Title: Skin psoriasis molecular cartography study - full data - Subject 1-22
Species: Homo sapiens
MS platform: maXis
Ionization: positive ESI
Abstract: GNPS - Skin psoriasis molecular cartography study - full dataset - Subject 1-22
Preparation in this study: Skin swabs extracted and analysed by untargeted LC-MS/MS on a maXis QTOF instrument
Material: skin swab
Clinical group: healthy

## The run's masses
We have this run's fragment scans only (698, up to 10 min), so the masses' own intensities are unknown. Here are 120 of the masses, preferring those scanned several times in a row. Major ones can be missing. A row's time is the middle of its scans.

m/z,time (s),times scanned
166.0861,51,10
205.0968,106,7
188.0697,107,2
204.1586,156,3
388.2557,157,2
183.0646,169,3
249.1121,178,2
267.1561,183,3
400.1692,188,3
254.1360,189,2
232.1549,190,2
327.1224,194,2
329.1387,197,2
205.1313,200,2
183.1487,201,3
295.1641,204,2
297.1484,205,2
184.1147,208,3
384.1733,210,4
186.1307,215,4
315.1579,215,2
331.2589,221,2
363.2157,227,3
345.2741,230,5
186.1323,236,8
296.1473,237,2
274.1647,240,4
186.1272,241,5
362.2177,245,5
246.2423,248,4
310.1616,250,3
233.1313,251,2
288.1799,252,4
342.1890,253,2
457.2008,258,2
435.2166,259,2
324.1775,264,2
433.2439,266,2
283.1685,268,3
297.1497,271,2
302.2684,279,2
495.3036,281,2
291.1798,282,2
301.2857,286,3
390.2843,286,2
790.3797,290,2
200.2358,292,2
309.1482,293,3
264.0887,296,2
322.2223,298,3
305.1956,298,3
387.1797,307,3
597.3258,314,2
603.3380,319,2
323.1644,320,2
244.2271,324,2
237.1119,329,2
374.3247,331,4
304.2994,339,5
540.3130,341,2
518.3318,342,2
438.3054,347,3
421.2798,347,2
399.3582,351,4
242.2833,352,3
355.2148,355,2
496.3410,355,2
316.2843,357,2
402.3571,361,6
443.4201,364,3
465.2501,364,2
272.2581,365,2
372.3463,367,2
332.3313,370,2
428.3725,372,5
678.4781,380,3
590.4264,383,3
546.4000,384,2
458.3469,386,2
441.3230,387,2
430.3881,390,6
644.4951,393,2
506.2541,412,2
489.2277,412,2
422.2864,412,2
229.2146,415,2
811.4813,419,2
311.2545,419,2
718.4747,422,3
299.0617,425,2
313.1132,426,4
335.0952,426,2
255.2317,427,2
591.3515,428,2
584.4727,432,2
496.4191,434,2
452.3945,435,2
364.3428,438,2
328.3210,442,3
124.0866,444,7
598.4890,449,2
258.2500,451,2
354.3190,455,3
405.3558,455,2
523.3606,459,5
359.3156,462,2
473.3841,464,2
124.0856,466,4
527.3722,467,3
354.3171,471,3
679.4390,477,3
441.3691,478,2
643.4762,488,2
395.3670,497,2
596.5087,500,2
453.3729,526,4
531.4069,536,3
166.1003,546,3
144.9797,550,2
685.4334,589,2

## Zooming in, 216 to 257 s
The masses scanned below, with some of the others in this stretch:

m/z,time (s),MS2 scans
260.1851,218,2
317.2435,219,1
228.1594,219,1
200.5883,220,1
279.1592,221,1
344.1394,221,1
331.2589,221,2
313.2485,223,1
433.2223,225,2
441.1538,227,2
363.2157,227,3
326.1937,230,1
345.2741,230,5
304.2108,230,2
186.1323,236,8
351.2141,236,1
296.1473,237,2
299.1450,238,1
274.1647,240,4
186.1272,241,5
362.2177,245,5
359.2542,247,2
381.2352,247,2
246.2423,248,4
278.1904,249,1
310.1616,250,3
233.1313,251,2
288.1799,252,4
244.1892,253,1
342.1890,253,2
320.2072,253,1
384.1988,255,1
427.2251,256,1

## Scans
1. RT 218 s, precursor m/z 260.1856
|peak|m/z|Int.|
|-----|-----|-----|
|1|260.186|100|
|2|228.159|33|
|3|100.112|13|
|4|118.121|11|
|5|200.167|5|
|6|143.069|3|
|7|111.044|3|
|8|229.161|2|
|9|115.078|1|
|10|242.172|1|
Ion formula C13H26NO4+; adduct and structure open.
Assigned peaks:
  100.112 C6H14N+ (loss of C7H12O4)
  111.044 C6H7O2+
  118.121 C6H16NO+ (loss of C7H10O3)
  228.159 C12H22NO3+ (loss of CH4O)
  260.186 precursor

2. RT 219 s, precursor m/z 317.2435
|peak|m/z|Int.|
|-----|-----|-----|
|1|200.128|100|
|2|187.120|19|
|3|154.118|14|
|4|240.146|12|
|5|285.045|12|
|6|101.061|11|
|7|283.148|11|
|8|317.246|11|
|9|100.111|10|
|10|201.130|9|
Small ions: 101.061 C5H9O2+, 100.111 C6H14N+. Formula candidates: C16H33N2O4+, score 0.36.

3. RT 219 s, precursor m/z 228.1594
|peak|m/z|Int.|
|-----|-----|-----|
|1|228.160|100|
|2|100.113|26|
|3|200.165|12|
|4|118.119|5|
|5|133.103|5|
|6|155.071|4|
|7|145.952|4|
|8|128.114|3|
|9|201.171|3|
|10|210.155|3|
Ion C12H22NO3+, likely [M+H]+ of C12H21NO3; structure open. A better scan would help confirm this.
Chance of each structure for C12H21NO3 [M+H]+:
  0.07 3-butan-2-yl-4-methyl-6-propan-2-ylmorpholine-2,5-dione, CCC(C)C1C(=O)OC(C(C)C)C(=O)N1C
  0.03 3-butyl-4-methyl-6-propan-2-ylmorpholine-2,5-dione, CCCCC1C(=O)OC(C(C)C)C(=O)N1C
  0.03 CC(C)CC1C(=O)OC(C(C)C)C(=O)N1C
  0.87 other
Assigned peaks:
  100.113 C6H14N+ (loss of C6H8O3)
  155.071 C8H11O3+ (loss of C4H11N)
  200.165 C11H22NO2+ (loss of CO)
  228.160 precursor

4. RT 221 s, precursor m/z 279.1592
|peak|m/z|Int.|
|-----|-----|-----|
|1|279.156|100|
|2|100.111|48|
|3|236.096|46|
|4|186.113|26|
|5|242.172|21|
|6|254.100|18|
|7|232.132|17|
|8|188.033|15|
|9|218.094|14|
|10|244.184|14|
Small ions: 100.111 C6H14N+.

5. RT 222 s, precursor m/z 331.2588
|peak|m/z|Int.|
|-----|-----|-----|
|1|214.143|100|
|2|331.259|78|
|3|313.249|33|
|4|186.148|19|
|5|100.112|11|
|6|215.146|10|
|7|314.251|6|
Ion C17H35N2O4+, likely [M+H]+ of C17H34N2O4; structure open.
Assigned peaks:
  100.112 C6H14N+
  186.148 C10H20NO2+ (loss of C7H15NO2)
  214.143 C11H20NO3+ (loss of C6H15NO)
  313.249 C17H33N2O3+ (loss of H2O)
  331.259 precursor

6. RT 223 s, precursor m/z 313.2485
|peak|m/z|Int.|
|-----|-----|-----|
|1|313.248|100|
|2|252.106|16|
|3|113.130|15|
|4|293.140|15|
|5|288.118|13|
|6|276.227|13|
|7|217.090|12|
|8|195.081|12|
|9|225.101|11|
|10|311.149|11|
Ion formula C17H33N2O3+; adduct and structure open. Another ion of the same compound would help confirm this.

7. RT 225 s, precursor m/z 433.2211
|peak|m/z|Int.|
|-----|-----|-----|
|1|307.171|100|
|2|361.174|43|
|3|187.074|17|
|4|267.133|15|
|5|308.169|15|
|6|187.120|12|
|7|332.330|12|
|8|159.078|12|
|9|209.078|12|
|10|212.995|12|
Best ion formula, uncertain: C24H33O7+. A better scan would help confirm this. Some main peaks are unassigned, so the spectrum may be mixed.

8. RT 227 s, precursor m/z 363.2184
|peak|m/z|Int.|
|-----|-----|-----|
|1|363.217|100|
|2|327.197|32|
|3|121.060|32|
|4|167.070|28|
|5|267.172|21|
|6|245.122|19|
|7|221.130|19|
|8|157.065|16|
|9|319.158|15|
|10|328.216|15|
Ion formula C21H31O5+; adduct and structure open. A better scan would help confirm this.

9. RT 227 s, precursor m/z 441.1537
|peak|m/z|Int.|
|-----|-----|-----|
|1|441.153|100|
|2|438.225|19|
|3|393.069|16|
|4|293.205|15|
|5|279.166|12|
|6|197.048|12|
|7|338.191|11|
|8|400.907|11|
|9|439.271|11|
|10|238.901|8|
Best ion formula, uncertain: C22H26NaO8+. A better scan would help confirm this. Some main peaks are unassigned, so the spectrum may be mixed.

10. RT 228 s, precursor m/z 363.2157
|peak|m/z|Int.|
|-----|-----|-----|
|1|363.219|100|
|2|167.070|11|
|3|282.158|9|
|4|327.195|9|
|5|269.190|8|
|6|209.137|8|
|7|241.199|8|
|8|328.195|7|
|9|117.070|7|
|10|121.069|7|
Best ion formula, uncertain: C21H31O5+.

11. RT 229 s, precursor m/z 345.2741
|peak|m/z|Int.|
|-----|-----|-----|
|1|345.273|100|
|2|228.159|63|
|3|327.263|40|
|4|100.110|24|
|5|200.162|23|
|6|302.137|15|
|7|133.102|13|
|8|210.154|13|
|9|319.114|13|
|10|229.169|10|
Best ion formula, uncertain: C18H37N2O4+.

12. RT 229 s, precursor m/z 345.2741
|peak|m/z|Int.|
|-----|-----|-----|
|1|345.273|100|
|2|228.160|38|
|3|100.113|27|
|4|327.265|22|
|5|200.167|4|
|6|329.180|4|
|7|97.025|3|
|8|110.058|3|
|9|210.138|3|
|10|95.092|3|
Best ion formula, uncertain: C18H37N2O4+. A better scan would help confirm this.
Chance of each structure for C18H36N2O4 [M+H]+:
  0.10 N,N'-bis[(2S)-1-hydroxy-4-methylpentan-2-yl]hexanediamide, CC(C)CC(CO)NC(=O)CCCCC(=O)NC(CO)CC(C)C
  0.08 2-(6-aminohexylamino)dodecanedioic acid, NCCCCCCNC(CCCCCCCCCC(=O)O)C(=O)O
  0.04 bis[2-(diethylamino)ethyl] hexanedioate, CCN(CC)CCOC(=O)CCCCC(=O)OCCN(CC)CC
  0.78 other
Assigned peaks:
  228.160 C12H22NO3+ (loss of C6H15NO)
  327.265 C18H35N2O3+ (loss of H2O)
  345.273 precursor

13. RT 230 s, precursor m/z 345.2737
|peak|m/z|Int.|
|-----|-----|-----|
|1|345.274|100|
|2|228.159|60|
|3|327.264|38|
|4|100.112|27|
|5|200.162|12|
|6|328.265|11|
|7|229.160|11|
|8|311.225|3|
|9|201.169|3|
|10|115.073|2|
Best ion formula, uncertain: C18H37N2O4+. A better scan would help confirm this.
Chance of each structure for C18H36N2O4 [M+H]+:
  0.10 N,N'-bis[(2S)-1-hydroxy-4-methylpentan-2-yl]hexanediamide, CC(C)CC(CO)NC(=O)CCCCC(=O)NC(CO)CC(C)C
  0.08 2-(6-aminohexylamino)dodecanedioic acid, NCCCCCCNC(CCCCCCCCCC(=O)O)C(=O)O
  0.04 bis[2-(diethylamino)ethyl] hexanedioate, CCN(CC)CCOC(=O)CCCCC(=O)OCCN(CC)CC
  0.78 other
Assigned peaks:
  100.112 C6H14N+
  228.159 C12H22NO3+ (loss of C6H15NO)
  327.264 C18H35N2O3+ (loss of H2O)
  345.274 precursor

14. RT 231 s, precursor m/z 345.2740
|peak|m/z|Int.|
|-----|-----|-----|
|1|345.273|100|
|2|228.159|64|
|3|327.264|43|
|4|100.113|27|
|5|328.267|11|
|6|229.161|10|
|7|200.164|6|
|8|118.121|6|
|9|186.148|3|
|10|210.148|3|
Ion C18H37N2O4+, likely [M+H]+ of C18H36N2O4; structure open.
Chance of each structure for C18H36N2O4 [M+H]+:
  0.10 CCCCN(CCO)C(=O)CCCCC(=O)N(CCO)CCCC (in silico)
  0.04 bis[2-(diethylamino)ethyl] hexanedioate, CCN(CC)CCOC(=O)CCCCC(=O)OCCN(CC)CC
  0.86 other
Assigned peaks:
  100.113 C6H14N+
  186.148 C10H20NO2+ (loss of C8H17NO2)
  200.164 C11H22NO2+ (loss of C7H15NO2)
  228.159 C12H22NO3+ (loss of C6H15NO)
  327.264 C18H35N2O3+ (loss of H2O)
  345.273 precursor

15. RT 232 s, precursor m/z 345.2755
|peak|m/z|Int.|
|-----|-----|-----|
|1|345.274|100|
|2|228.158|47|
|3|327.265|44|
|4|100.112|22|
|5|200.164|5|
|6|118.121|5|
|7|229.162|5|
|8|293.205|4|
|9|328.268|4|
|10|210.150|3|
Ion C18H37N2O4+, likely [M+H]+ of C18H36N2O4; structure open. A better scan would help confirm this.
Chance of each structure for C18H36N2O4 [M+H]+:
  0.09 CCCCN(CCO)C(=O)CCCCC(=O)N(CCO)CCCC (in silico)
  0.04 bis[2-(diethylamino)ethyl] hexanedioate, CCN(CC)CCOC(=O)CCCCC(=O)OCCN(CC)CC
  0.87 other
Assigned peaks:
  100.112 C6H14N+
  200.164 C11H22NO2+ (loss of C7H15NO2)
  228.158 C12H22NO3+ (loss of C6H15NO)
  327.265 C18H35N2O3+ (loss of H2O)
  345.274 precursor

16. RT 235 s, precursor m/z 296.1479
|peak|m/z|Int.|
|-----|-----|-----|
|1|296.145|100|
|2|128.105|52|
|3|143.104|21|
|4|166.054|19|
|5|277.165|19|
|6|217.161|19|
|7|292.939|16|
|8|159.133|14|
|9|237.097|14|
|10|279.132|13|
Best ion formula, uncertain: C13H23NNaO5+. Another ion of the same compound would help confirm this.

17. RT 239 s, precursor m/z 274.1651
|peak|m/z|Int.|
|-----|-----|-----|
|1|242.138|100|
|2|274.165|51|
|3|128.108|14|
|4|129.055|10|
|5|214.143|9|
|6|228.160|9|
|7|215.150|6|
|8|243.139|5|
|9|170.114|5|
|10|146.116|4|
Ion C13H24NO5+, likely [M+H]+ of C13H23NO5; structure open.
Assigned peaks:
  129.055 C6H9O3+ (loss of C7H15NO2)
  146.116 C7H16NO2+ (loss of C6H8O3)
  214.143 C11H20NO3+ (loss of C2H4O2)
  228.160 C12H22NO3+ (loss of CH2O2)
  242.138 C12H20NO4+ (loss of CH4O)
  274.165 precursor

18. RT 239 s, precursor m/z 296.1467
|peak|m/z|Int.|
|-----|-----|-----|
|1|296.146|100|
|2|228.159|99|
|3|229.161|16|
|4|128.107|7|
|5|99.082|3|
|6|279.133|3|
Comes out with scan 17, and together they fit one molecule, C13H23NO5, as [M+H]+ there and [M+Na]+ here. That would make the ion C13H23NNaO5+.
Assigned peaks:
  128.107 C7H14NO+ (loss of C6H9NaO4)
  228.159 C12H22NO3+ (loss of CHNaO2)
  296.146 precursor

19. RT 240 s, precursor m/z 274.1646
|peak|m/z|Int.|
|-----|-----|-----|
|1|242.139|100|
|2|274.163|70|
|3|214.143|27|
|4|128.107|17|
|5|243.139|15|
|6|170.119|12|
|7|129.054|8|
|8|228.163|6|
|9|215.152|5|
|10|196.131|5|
Losses from the precursor: CH4O to 242.139, C2H4O2 to 214.143, C6H10O4 to 128.107. Formula candidates: C13H24NO5+, score 0.79. If right, neutral C13H23NO5, [M+H]+. Under C13H24NO5+: fragments: 242.139 C12H20NO4+, 214.143 C11H20NO3+, 129.054 C6H9O3+, 128.107 C7H14NO+.

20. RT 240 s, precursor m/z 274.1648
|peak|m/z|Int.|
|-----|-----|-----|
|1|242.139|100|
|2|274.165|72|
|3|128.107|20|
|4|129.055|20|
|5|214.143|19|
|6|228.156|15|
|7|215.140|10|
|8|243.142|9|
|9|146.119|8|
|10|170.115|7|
Ion C13H24NO5+, likely [M+H]+ of C13H23NO5; structure open.
Assigned peaks:
  128.107 C7H14NO+ (loss of C6H10O4)
  129.055 C6H9O3+ (loss of C7H15NO2)
  146.119 C7H16NO2+ (loss of C6H8O3)
  214.143 C11H20NO3+ (loss of C2H4O2)
  242.139 C12H20NO4+ (loss of CH4O)
  274.165 precursor

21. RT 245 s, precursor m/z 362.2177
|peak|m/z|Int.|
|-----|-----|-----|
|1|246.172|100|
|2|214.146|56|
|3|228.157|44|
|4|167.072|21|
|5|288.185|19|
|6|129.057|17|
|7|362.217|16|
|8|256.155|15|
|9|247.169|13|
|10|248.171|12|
Unknown.

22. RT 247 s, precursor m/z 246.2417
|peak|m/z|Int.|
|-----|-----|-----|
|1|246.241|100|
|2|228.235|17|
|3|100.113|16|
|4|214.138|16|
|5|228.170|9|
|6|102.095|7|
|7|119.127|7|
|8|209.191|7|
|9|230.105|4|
Best ion formula, uncertain: C14H32NO2+.

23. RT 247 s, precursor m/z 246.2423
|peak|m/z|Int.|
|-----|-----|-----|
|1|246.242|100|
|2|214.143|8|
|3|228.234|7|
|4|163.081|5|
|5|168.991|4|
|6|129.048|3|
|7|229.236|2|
Best ion formula, uncertain: C14H32NO2+.

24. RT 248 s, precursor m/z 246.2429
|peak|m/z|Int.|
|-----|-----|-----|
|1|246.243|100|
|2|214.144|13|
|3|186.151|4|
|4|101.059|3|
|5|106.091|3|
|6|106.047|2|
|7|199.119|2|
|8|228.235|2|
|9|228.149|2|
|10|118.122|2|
Best ion formula, uncertain: C14H32NO2+.

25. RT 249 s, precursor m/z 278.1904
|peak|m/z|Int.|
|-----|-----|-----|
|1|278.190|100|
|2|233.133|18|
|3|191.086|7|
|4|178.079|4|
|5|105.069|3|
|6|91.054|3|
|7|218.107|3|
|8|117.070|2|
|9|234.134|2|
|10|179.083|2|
Ion formula C20H24N+; adduct and structure open. Class: Dibenzocycloheptenes.
Assigned peaks:
  91.054 C7H7+ (loss of C13H17N)
  105.069 C8H9+ (loss of C12H15N)
  117.070 C9H9+ (loss of C11H15N)
  191.086 C15H11+ (loss of C5H13N)
  218.107 C17H14+•
  233.133 C18H17+ (loss of C2H7N)
  278.190 precursor

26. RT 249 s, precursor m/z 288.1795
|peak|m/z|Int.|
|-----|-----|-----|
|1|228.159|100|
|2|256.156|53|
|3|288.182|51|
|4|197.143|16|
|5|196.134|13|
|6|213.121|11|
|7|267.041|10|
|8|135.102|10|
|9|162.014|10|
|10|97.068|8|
Ion C14H26NO5+, likely [M+H]+ of C14H25NO5; structure open.
Assigned peaks:
  135.102 C6H15O3+ (loss of C8H11NO2)
  196.134 C11H18NO2+ (loss of C3H8O3)
  228.159 C12H22NO3+ (loss of C2H4O2)
  256.156 C13H22NO4+ (loss of CH4O)
  288.182 precursor

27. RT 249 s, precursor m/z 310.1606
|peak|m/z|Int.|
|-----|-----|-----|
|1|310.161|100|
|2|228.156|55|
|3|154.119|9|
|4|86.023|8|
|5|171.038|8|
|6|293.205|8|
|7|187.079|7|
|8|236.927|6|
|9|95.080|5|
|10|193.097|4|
Comes out with scan 26, and the two masses fit one molecule, C14H25NO5, as [M+H]+ there and [M+Na]+ here. The ion is then C14H25NNaO5+.
Assigned peaks:
  86.023 C3H4NO2+
  228.156 C10H23NNaO3+ (loss of C4H2O2)
  310.161 precursor

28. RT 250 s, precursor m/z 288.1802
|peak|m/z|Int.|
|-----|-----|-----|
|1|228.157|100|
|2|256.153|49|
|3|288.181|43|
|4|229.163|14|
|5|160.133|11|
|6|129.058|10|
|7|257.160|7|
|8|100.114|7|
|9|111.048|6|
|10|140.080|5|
Ion C14H26NO5+, likely [M+H]+ of C14H25NO5; structure open.
Assigned peaks:
  160.133 C8H18NO2+ (loss of C6H8O3)
  228.157 C12H22NO3+ (loss of C2H4O2)
  256.153 C13H22NO4+ (loss of CH4O)
  288.181 precursor

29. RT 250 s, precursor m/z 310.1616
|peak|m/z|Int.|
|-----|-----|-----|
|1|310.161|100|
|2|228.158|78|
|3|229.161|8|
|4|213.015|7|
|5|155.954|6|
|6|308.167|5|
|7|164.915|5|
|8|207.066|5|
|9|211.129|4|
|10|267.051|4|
Appears at about the same time as scan 26, and together they fit one molecule, C14H25NO5, as [M+H]+ there and [M+Na]+ here. That would make the ion C14H25NNaO5+.
Assigned peaks:
  211.129 C10H20NaO3+ (loss of C4H5NO2)
  310.161 precursor

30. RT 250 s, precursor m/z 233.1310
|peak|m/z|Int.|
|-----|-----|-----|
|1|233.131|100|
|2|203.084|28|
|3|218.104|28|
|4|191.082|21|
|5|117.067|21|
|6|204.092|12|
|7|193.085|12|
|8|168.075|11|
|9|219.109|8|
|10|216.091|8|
Ion formula C18H17+; adduct and structure open. A better scan would help confirm this.

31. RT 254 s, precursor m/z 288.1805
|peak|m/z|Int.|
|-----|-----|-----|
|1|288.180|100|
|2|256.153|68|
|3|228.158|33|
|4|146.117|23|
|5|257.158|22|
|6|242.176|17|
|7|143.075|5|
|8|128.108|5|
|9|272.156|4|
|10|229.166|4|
Ion C14H26NO5+, likely [M+H]+ of C14H25NO5; structure open.
Assigned peaks:
  128.108 C7H14NO+ (loss of C7H12O4)
  146.117 C7H16NO2+ (loss of C7H10O3)
  228.158 C12H22NO3+ (loss of C2H4O2)
  242.176 C13H24NO3+ (loss of CH2O2)
  256.153 C13H22NO4+ (loss of CH4O)
  288.180 precursor

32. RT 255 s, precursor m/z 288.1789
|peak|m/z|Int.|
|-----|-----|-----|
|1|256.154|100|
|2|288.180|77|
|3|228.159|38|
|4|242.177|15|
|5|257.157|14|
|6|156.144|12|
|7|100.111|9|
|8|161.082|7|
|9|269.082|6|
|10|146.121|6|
Ion C14H26NO5+, likely [M+H]+ of C14H25NO5; structure open. A better scan would help confirm this.
Assigned peaks:
  161.082 C7H13O4+ (loss of C7H13NO)
  228.159 C12H22NO3+ (loss of C2H4O2)
  256.154 C13H22NO4+ (loss of CH4O)
  288.180 precursor

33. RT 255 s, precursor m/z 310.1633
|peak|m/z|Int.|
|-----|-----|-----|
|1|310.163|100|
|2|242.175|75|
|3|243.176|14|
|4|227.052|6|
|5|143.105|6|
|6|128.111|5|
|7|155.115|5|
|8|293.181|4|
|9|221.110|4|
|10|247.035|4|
Appears at about the same time as scan 26, and the two masses fit one molecule, C14H25NO5, as [M+H]+ there and [M+Na]+ here. So this ion is probably C14H25NNaO5+.
Assigned peaks:
  242.175 C13H24NO3+ (loss of CHNaO2)
  310.163 precursor

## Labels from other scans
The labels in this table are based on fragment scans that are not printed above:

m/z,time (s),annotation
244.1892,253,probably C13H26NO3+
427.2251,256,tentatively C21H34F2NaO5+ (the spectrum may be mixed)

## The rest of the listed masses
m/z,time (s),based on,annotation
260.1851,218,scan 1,C13H26NO4+
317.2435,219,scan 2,unlabelled
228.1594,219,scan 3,probably C12H21NO3 [M+H]+
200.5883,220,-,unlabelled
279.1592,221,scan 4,unlabelled
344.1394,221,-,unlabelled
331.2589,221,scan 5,probably C17H34N2O4 [M+H]+
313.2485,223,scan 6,probably C17H33N2O3+
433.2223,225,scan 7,tentatively C24H33O7+ (the spectrum may be mixed)
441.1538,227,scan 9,tentatively C22H26NaO8+ (the spectrum may be mixed)
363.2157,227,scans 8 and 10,probably C21H31O5+
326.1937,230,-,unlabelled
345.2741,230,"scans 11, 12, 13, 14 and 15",probably C18H36N2O4 [M+H]+
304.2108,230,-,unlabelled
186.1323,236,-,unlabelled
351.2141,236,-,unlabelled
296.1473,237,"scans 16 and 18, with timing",probably [M+Na]+ of the molecule that gives 274.1647 (C13H23NO5)
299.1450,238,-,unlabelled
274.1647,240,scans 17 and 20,probably C13H23NO5 [M+H]+
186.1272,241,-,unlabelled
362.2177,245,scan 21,unlabelled
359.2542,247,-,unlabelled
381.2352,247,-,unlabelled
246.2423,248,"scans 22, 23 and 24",tentatively C14H32NO2+
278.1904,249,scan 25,C20H24N+
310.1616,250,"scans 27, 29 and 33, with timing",probably [M+Na]+ of the molecule that gives 288.1799 (C14H25NO5)
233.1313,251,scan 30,probably C18H17+
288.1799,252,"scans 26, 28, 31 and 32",probably C14H25NO5 [M+H]+
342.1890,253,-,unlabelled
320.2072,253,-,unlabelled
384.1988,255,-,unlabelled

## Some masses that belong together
- At 240 s, 2 masses probably come from one molecule, C13H23NO5: 274.1647 [M+H]+ and 296.1473 [M+Na]+.
- At 252 s, 2 masses probably come from one molecule, C14H25NO5: 288.1799 [M+H]+ and 310.1616 [M+Na]+.